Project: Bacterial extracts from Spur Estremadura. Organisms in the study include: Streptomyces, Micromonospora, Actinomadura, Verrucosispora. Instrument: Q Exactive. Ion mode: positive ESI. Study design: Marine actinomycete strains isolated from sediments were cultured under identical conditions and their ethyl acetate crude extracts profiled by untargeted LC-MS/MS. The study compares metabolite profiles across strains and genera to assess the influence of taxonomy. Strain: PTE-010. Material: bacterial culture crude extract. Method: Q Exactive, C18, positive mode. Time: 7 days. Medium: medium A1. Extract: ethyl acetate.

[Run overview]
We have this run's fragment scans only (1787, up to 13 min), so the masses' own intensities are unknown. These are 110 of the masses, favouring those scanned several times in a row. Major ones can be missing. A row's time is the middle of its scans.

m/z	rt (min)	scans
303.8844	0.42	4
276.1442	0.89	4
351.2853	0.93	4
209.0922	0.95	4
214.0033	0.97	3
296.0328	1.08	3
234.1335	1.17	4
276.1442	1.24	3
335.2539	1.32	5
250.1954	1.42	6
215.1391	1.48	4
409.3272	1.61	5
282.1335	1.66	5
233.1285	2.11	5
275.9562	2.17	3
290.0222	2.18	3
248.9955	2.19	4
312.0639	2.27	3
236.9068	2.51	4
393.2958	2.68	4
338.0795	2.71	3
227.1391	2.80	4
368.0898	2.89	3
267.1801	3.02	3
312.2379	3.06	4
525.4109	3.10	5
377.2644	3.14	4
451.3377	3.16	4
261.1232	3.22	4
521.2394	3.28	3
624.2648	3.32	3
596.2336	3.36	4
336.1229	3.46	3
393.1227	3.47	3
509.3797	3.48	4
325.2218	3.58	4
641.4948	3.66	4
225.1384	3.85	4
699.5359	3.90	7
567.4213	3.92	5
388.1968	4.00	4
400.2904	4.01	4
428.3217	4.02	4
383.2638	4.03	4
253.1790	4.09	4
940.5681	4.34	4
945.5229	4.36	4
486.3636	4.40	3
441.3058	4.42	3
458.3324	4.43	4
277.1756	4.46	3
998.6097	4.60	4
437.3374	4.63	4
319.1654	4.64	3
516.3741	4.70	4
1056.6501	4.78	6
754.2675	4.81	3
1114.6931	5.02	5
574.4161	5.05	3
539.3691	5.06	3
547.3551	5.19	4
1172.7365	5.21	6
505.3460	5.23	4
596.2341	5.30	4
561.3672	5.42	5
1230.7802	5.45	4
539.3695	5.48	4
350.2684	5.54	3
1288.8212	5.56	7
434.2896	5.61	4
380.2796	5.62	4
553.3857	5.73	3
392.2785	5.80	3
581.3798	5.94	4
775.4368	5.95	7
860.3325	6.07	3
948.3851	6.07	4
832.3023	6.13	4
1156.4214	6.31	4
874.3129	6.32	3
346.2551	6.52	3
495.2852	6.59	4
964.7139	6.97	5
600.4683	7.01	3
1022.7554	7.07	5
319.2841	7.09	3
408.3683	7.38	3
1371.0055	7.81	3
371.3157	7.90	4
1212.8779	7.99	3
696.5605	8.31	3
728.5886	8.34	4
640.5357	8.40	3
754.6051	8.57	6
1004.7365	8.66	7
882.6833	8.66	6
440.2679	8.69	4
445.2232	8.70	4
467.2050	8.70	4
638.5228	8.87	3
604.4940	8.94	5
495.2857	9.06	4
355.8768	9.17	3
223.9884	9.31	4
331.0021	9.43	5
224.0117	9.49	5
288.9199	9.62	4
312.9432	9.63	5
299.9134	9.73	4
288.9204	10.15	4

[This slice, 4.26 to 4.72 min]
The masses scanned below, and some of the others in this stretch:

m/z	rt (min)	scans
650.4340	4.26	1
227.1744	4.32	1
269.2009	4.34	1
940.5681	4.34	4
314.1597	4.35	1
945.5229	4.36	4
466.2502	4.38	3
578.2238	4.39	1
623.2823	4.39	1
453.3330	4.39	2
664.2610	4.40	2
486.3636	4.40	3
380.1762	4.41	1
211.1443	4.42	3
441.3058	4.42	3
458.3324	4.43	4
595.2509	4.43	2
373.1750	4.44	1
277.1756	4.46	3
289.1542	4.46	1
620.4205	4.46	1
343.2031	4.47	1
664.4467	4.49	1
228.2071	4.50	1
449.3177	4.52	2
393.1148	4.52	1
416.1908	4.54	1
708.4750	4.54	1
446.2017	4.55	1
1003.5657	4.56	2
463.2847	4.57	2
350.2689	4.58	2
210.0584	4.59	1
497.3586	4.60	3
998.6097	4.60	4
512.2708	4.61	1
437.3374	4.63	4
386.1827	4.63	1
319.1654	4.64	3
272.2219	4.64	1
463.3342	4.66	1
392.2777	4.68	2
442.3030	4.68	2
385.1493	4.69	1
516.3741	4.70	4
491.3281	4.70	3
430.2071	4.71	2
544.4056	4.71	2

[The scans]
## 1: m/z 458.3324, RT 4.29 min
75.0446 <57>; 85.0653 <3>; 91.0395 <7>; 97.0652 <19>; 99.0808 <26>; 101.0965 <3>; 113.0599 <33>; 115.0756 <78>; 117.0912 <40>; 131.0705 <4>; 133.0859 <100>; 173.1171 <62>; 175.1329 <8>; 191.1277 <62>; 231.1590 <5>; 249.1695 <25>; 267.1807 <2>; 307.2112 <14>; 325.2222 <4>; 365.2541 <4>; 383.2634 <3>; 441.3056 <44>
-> C21H48NO9+; most likely C21H44O9 as [M+NH4]+. No structure assigned. Class: Organooxygen compounds.
Peak assignments: 75.0446 = C3H7O2+; 91.0395 = C3H7O3+; 97.0652 = C6H9O+; 99.0808 = C6H11O+; 113.0599 = C6H9O2+; 115.0756 = C6H11O2+; 117.0912 = C6H13O2+; 133.0859 = C6H13O3+; 173.1171 = C9H17O3+; 175.1329 = C9H19O3+; 191.1277 = C9H19O4+; 231.1590 = C12H23O4+; 249.1695 = C12H25O5+; 365.2541 = C18H37O7+; 441.3056 = C21H45O9+ (NH3 lost)

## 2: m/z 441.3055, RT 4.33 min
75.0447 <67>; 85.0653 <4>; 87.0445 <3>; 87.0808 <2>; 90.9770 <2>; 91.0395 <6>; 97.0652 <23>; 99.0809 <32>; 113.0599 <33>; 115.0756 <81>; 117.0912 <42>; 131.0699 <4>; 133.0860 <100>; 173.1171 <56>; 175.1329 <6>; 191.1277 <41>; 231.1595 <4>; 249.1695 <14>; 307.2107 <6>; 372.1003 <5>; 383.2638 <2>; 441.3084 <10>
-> Elutes with scan 1, and together they fit one molecule, C21H44O9, as [M+NH4]+ there and [M+H]+ here. The ion is then C21H45O9+.
Peak assignments: 75.0447 = C3H7O2+; 91.0395 = C3H7O3+; 97.0652 = C6H9O+; 99.0809 = C6H11O+; 113.0599 = C6H9O2+; 115.0756 = C6H11O2+; 117.0912 = C6H13O2+; 133.0860 = C6H13O3+; 173.1171 = C9H17O3+; 175.1329 = C9H19O3+; 191.1277 = C9H19O4+; 249.1695 = C12H25O5+ (C9H20O4 lost); 307.2107 = C15H31O6+ (C6H14O3 lost); 441.3084 = C21H45O9+ (precursor)

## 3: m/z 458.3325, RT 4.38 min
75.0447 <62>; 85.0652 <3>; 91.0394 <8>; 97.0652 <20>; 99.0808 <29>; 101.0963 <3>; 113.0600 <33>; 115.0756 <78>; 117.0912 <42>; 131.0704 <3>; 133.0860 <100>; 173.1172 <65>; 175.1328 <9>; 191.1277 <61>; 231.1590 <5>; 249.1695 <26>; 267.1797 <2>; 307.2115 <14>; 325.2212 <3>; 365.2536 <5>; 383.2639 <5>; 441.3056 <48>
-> C21H48NO9+; most likely C21H44O9 as [M+NH4]+. No structure assigned.
Peak assignments: 75.0447 = C3H7O2+; 91.0394 = C3H7O3+; 97.0652 = C6H9O+; 99.0808 = C6H11O+; 113.0600 = C6H9O2+; 115.0756 = C6H11O2+; 117.0912 = C6H13O2+; 133.0860 = C6H13O3+; 173.1172 = C9H17O3+; 175.1328 = C9H19O3+; 191.1277 = C9H19O4+; 231.1590 = C12H23O4+; 249.1695 = C12H25O5+; 365.2536 = C18H37O7+; 383.2639 = C18H39O8+ (C3H9NO lost); 441.3056 = C21H45O9+ (NH3 lost)

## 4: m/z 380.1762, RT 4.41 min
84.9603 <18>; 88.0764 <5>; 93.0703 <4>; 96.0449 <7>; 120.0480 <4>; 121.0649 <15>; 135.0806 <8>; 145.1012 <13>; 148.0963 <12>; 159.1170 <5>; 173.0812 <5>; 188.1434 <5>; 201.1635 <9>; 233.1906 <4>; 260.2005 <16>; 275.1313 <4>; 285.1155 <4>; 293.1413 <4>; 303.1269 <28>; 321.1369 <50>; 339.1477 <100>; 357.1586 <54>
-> Low-mass fragments fit 148.0963 C6H14NO3+, 145.1012 C11H13+, 96.0449 C5H6NO+, 88.0764 C4H10NO+.

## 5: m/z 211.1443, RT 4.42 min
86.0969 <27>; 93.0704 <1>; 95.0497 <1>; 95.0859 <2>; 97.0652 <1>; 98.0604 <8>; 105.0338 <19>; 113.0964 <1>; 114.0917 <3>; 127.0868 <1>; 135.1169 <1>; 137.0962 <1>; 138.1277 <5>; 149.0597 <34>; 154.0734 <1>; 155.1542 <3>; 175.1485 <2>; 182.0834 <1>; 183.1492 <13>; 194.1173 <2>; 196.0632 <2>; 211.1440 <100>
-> Ion formula C11H19N2O2+; adduct and structure open. Class: Carboxylic acids and derivatives.
Peak assignments: 86.0969 = C5H12N+ (C6H7NO2 lost); 95.0497 = C6H7O+ (C5H12N2O lost); 95.0859 = C7H11+ (C4H8N2O2 lost); 98.0604 = C5H8NO+ (C6H11NO lost); 105.0338 = C7H5O+; 114.0917 = C6H12NO+ (C5H7NO lost); 135.1169 = C10H15+ (CH4N2O2 lost); 138.1277 = C9H16N+ (C2H3NO2 lost); 155.1542 = C9H19N2+ (C2O2 lost); 183.1492 = C10H19N2O+ (CO lost); 194.1173 = C11H16NO2+ (NH3 lost); 211.1440 = C11H19N2O2+ (precursor)

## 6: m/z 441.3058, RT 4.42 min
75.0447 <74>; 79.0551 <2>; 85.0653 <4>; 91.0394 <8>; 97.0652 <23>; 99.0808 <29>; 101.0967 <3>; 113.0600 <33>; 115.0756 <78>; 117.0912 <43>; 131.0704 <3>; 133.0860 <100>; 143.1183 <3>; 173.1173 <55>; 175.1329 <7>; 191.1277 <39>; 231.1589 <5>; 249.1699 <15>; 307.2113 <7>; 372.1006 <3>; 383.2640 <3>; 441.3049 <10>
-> Elutes with scan 1, and together they fit one molecule, C21H44O9, as [M+NH4]+ there and [M+H]+ here. The ion is then C21H45O9+.
Peak assignments: 75.0447 = C3H7O2+; 85.0653 = C5H9O+; 91.0394 = C3H7O3+; 97.0652 = C6H9O+; 99.0808 = C6H11O+; 113.0600 = C6H9O2+; 115.0756 = C6H11O2+; 117.0912 = C6H13O2+; 133.0860 = C6H13O3+; 173.1173 = C9H17O3+; 175.1329 = C9H19O3+; 191.1277 = C9H19O4+; 231.1589 = C12H23O4+; 249.1699 = C12H25O5+ (C9H20O4 lost); 307.2113 = C15H31O6+ (C6H14O3 lost); 441.3049 = C21H45O9+ (precursor)

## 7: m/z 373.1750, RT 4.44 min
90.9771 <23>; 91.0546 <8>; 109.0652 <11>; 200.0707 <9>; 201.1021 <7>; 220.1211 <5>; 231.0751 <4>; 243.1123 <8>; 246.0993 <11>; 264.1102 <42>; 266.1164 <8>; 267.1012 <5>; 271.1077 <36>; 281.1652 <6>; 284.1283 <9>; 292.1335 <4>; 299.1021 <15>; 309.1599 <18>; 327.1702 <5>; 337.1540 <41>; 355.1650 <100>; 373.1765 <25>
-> C20H25N2O5+; most likely C20H24N2O5 as [M+H]+. No structure assigned.
Peak assignments: 91.0546 = C7H7+; 109.0652 = C7H9O+; 200.0707 = C12H10NO2+ (C8H15NO3 lost); 201.1021 = C12H13N2O+ (C8H12O4 lost); 243.1123 = C14H15N2O2+ (C6H10O3 lost); 246.0993 = C13H14N2O3+•; 264.1102 = C13H16N2O4+•; 267.1012 = C17H15O3+ (C3H10N2O2 lost); 271.1077 = C15H15N2O3+ (C5H10O2 lost); 281.1652 = C18H21N2O+ (C2H4O4 lost); 284.1283 = C17H18NO3+ (C3H7NO2 lost); 292.1335 = C19H18NO2+; 299.1021 = C16H15N2O4+ (C4H10O lost); 309.1599 = C19H21N2O2+ (CH2O2 + H2O lost); 327.1702 = C19H23N2O3+ (CH2O2 lost); 337.1540 = C20H21N2O3+ (2 H2O lost); 355.1650 = C20H23N2O4+ (H2O lost); 373.1765 = C20H25N2O5+ (precursor)

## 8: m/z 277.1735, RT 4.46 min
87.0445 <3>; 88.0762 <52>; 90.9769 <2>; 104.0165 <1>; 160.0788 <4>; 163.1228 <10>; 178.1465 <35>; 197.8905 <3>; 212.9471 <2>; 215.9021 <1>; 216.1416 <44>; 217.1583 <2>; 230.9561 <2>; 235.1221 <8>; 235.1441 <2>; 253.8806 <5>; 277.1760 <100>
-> Low-mass fragments fit 163.1228 C10H15N2+.

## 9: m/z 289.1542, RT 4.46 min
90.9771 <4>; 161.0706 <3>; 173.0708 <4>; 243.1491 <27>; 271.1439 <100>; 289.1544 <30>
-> C16H21N2O3+; most likely C16H20N2O3 as [M+H]+. No structure assigned. Class: Diazanaphthalenes.
Possible structures for C16H20N2O3 [M+H]+ (probability): O=C(O)CCCCCCCc1nc(=O)c2ccccc2[nH]1 (in silico) (14%); not listed (86%)
Peak assignments: 243.1491 = C15H19N2O+ (CH2O2 lost); 271.1439 = C16H19N2O2+ (H2O lost); 289.1544 = C16H21N2O3+ (precursor)

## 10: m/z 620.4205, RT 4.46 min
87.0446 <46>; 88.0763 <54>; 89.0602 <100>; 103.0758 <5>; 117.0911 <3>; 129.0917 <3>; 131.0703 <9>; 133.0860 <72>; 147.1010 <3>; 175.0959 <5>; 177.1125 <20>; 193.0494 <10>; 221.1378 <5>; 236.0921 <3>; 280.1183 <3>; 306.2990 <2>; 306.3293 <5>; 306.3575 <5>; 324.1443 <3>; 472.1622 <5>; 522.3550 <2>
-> Ion formula C28H62NO13+; adduct and structure open.
Peak assignments: 87.0446 = C4H7O2+; 89.0602 = C4H9O2+; 103.0758 = C5H11O2+; 131.0703 = C6H11O3+; 133.0860 = C6H13O3+; 175.0959 = C8H15O4+; 177.1125 = C8H17O4+; 193.0494 = C10H9O4+; 221.1378 = C10H21O5+

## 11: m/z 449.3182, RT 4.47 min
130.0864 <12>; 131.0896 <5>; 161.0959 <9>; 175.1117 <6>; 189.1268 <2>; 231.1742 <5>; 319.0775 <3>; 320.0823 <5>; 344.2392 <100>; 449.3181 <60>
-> Tentative formulas, best first: C29H41N2O2+, score 0.21.

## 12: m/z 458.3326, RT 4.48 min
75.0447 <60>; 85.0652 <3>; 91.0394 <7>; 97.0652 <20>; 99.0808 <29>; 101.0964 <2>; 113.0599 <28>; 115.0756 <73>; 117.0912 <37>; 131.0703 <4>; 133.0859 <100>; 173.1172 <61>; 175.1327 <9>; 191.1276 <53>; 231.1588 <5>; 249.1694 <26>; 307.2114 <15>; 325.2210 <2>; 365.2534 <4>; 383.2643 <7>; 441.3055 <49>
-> C21H48NO9+; most likely C21H44O9 as [M+NH4]+. No structure assigned.
Peak assignments: 75.0447 = C3H7O2+; 91.0394 = C3H7O3+; 97.0652 = C6H9O+; 99.0808 = C6H11O+; 113.0599 = C6H9O2+; 115.0756 = C6H11O2+; 117.0912 = C6H13O2+; 131.0703 = C6H11O3+; 133.0859 = C6H13O3+; 173.1172 = C9H17O3+; 175.1327 = C9H19O3+; 191.1276 = C9H19O4+; 231.1588 = C12H23O4+; 249.1694 = C12H25O5+; 365.2534 = C18H37O7+; 383.2643 = C18H39O8+ (C3H9NO lost); 441.3055 = C21H45O9+ (NH3 lost)

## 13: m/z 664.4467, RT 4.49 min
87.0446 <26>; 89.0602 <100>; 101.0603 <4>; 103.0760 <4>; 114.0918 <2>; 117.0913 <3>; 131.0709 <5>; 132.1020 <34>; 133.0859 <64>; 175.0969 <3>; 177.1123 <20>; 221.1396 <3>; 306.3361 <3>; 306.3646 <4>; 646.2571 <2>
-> Ion formula C30H66NO14+; adduct and structure open.
Peak assignments: 87.0446 = C4H7O2+; 89.0602 = C4H9O2+; 131.0709 = C6H11O3+; 133.0859 = C6H13O3+; 177.1123 = C8H17O4+

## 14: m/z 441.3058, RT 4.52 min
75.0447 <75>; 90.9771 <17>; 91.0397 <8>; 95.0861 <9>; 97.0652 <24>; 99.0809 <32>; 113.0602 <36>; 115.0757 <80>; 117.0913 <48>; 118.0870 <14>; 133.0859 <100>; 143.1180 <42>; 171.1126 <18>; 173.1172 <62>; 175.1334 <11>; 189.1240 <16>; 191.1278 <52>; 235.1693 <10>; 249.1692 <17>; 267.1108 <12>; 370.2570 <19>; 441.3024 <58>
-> This mass peaks at the same time as that of scan 1, and together they fit one molecule, C21H44O9, as [M+NH4]+ there and [M+H]+ here. Without that clue: Low-mass fragments fit 118.0870 C5H12NO2+, 113.0602 C6H9O2+, 99.0809 C6H11O+, 97.0652 C6H9O+, 95.0861 C7H11+, 91.0397 C3H7O3+, 75.0447 C3H7O2+.

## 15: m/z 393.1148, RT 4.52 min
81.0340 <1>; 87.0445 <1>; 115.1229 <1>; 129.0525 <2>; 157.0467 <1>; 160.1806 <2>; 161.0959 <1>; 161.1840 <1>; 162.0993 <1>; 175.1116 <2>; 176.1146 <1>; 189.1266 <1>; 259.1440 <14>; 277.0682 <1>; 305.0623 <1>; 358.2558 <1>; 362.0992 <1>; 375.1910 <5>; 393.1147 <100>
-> Ion formula probably C17H22NaO9+. Another ion of the same compound would help confirm this.

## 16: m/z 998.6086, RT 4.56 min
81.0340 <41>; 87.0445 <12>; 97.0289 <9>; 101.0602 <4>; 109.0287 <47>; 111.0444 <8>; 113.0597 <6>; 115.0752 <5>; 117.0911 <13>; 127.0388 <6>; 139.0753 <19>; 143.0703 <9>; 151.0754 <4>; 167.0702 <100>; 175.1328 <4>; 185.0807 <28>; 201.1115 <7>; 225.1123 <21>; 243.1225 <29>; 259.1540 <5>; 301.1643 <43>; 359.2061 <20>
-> Low-mass fragments fit 97.0289 C5H5O2+, 87.0445 C4H7O2+, 81.0340 C5H5O+.

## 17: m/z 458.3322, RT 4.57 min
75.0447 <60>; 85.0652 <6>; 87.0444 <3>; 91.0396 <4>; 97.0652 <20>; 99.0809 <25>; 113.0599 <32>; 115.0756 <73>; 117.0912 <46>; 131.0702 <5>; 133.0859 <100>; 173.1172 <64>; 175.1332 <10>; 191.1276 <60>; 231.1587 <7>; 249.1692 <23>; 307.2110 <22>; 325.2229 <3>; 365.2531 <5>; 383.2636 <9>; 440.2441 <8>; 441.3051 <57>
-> C21H48NO9+; most likely C21H44O9 as [M+NH4]+. No structure assigned. Class: Organooxygen compounds.
Peak assignments: 75.0447 = C3H7O2+; 85.0652 = C5H9O+; 91.0396 = C3H7O3+; 97.0652 = C6H9O+; 99.0809 = C6H11O+; 113.0599 = C6H9O2+; 115.0756 = C6H11O2+; 117.0912 = C6H13O2+; 131.0702 = C6H11O3+; 133.0859 = C6H13O3+; 173.1172 = C9H17O3+; 175.1332 = C9H19O3+; 191.1276 = C9H19O4+; 231.1587 = C12H23O4+; 249.1692 = C12H25O5+; 365.2531 = C18H37O7+; 383.2636 = C18H39O8+ (C3H9NO lost); 441.3051 = C21H45O9+ (NH3 lost)

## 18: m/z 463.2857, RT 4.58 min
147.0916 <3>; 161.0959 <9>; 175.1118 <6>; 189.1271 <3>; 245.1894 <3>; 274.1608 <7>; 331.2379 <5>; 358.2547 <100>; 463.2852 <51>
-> Ion formula C21H44NaO9+; adduct and structure open. Another ion of the same compound would help confirm this.

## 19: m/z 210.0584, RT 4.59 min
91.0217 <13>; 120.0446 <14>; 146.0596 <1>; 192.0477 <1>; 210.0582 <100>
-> C10H12NO2S+; most likely C10H11NO2S as [M+H]+. No structure assigned.
Possible structures for C10H11NO2S [M+H]+ (probability): Aerugine, OCC1CSC(c2ccccc2O)=N1 (45%); not listed (55%)
Peak assignments: 91.0217 = C3H7OS+ (C7H5NO lost); 120.0446 = C7H6NO+ (C3H6OS lost); 210.0582 = C10H12NO2S+ (precursor)

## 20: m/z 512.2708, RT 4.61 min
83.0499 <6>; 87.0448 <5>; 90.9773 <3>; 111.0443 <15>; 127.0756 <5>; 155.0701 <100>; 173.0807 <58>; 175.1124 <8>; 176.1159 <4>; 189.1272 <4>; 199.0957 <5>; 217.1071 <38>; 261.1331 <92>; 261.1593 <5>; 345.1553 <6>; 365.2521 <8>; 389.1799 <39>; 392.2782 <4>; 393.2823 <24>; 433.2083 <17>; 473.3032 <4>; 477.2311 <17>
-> Ion formula probably C22H42NO12+.
Possible structures for C22H38O12 [M+NH4]+ (probability): O=C(CCCCC(=O)OCCOC(=O)CCCCC(=O)OCCOCCO)OCCOCCO (in silico) (15%); not listed (85%)
Peak assignments: 83.0499 = C5H7O+; 87.0448 = C4H7O2+; 111.0443 = C6H7O2+; 127.0756 = C7H11O2+; 155.0701 = C8H11O3+; 173.0807 = C8H13O4+; 175.1124 = C12H15O+; 199.0957 = C10H15O4+; 217.1071 = C10H17O5+; 261.1331 = C12H21O6+; 365.2521 = C18H37O7+ (C4H5NO5 lost); 433.2083 = C20H33O10+; 477.2311 = C22H37O11+ (H2O + NH3 lost)

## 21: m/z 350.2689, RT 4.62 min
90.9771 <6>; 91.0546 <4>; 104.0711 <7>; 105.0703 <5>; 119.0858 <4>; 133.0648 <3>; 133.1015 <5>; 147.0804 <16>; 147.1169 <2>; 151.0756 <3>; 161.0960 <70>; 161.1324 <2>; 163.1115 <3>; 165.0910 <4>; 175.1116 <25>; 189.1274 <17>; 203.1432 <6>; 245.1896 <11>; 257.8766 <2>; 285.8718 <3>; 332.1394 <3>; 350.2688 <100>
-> Ion formula probably C21H36NO3+.
Peak assignments: 91.0546 = C7H7+; 104.0711 = C4H10NO2+; 105.0703 = C8H9+; 119.0858 = C9H11+; 133.1015 = C10H13+; 147.0804 = C10H11O+; 151.0756 = C9H11O2+ (C12H25NO lost); 161.0960 = C11H13O+ (C10H23NO2 lost); 165.0910 = C10H13O2+ (C11H23NO lost); 175.1116 = C12H15O+ (C9H21NO2 lost); 189.1274 = C13H17O+ (C8H19NO2 lost); 203.1432 = C14H19O+ (C7H17NO2 lost); 245.1896 = C17H25O+ (C4H11NO2 lost); 350.2688 = C21H36NO3+ (precursor)

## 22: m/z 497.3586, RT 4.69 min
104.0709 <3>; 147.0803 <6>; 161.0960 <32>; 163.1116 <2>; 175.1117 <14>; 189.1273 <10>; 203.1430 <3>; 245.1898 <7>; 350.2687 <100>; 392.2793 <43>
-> C27H49N2O6+; most likely C27H48N2O6 as [M+H]+. No structure assigned.
Possible structures for C27H48N2O6 [M+H]+ (probability): CCCCCCCCCc1cc(CN(CCO)CCO)c(O)c(CN(CCO)CCOC(C)=O)c1 (in silico) (19%); not listed (81%)
Peak assignments: 147.0803 = C10H11O+; 161.0960 = C11H13O+; 175.1117 = C12H15O+; 189.1273 = C13H17O+; 245.1898 = C17H25O+; 350.2687 = C21H36NO3+ (C6H13NO3 lost); 392.2793 = C23H38NO4+ (C4H11NO2 lost)

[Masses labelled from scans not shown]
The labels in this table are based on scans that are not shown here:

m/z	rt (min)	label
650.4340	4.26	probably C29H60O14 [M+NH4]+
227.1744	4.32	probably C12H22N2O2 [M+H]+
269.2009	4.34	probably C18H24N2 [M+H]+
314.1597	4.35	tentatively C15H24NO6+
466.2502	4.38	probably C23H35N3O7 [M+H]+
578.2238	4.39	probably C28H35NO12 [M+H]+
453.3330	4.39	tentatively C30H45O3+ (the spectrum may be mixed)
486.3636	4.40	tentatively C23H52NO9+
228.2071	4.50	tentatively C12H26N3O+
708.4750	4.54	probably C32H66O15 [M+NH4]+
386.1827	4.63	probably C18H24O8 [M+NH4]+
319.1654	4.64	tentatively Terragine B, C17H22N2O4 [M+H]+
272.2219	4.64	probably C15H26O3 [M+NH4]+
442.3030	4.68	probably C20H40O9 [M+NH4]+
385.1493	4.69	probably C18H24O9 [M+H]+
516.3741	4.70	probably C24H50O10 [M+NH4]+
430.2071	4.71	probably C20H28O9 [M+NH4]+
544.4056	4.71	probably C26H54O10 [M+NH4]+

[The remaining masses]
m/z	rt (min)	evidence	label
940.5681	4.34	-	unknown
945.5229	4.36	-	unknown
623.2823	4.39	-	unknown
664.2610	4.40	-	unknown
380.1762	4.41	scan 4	unknown
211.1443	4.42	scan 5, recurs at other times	C11H19N2O2+ (perhaps background, or a peak's tail)
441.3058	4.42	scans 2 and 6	probably C21H44O9 [M+H]+
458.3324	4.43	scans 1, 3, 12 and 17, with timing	probably [M+NH4]+ of the molecule that gives 441.3058 (C21H44O9)
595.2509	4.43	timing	probably [M+NH4]+ of the molecule that gives 578.2238 (C28H35NO12)
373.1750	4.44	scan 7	probably C20H24N2O5 [M+H]+
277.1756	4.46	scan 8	unknown
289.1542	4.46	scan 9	probably C16H20N2O3 [M+H]+
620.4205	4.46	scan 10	C28H62NO13+
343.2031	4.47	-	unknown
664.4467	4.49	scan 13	C30H66NO14+
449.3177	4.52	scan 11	unknown
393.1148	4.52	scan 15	tentatively C17H22NaO9+
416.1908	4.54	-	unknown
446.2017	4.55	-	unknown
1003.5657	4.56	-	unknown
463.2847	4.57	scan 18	probably C21H44NaO9+
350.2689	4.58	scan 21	tentatively C21H36NO3+
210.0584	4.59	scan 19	probably C10H11NO2S [M+H]+
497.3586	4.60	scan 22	probably C27H48N2O6 [M+H]+
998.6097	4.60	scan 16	unknown
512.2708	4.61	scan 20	tentatively C22H42NO12+
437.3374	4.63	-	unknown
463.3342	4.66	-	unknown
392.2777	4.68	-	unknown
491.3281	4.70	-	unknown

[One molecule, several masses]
- At 4.39 min, 2 masses probably come from one molecule, C28H35NO12: 578.2238 [M+H]+ and 595.2509 [M+NH4]+.
- At 4.42 min, 2 masses probably come from one molecule, C21H44O9: 441.3058 [M+H]+ and 458.3324 [M+NH4]+.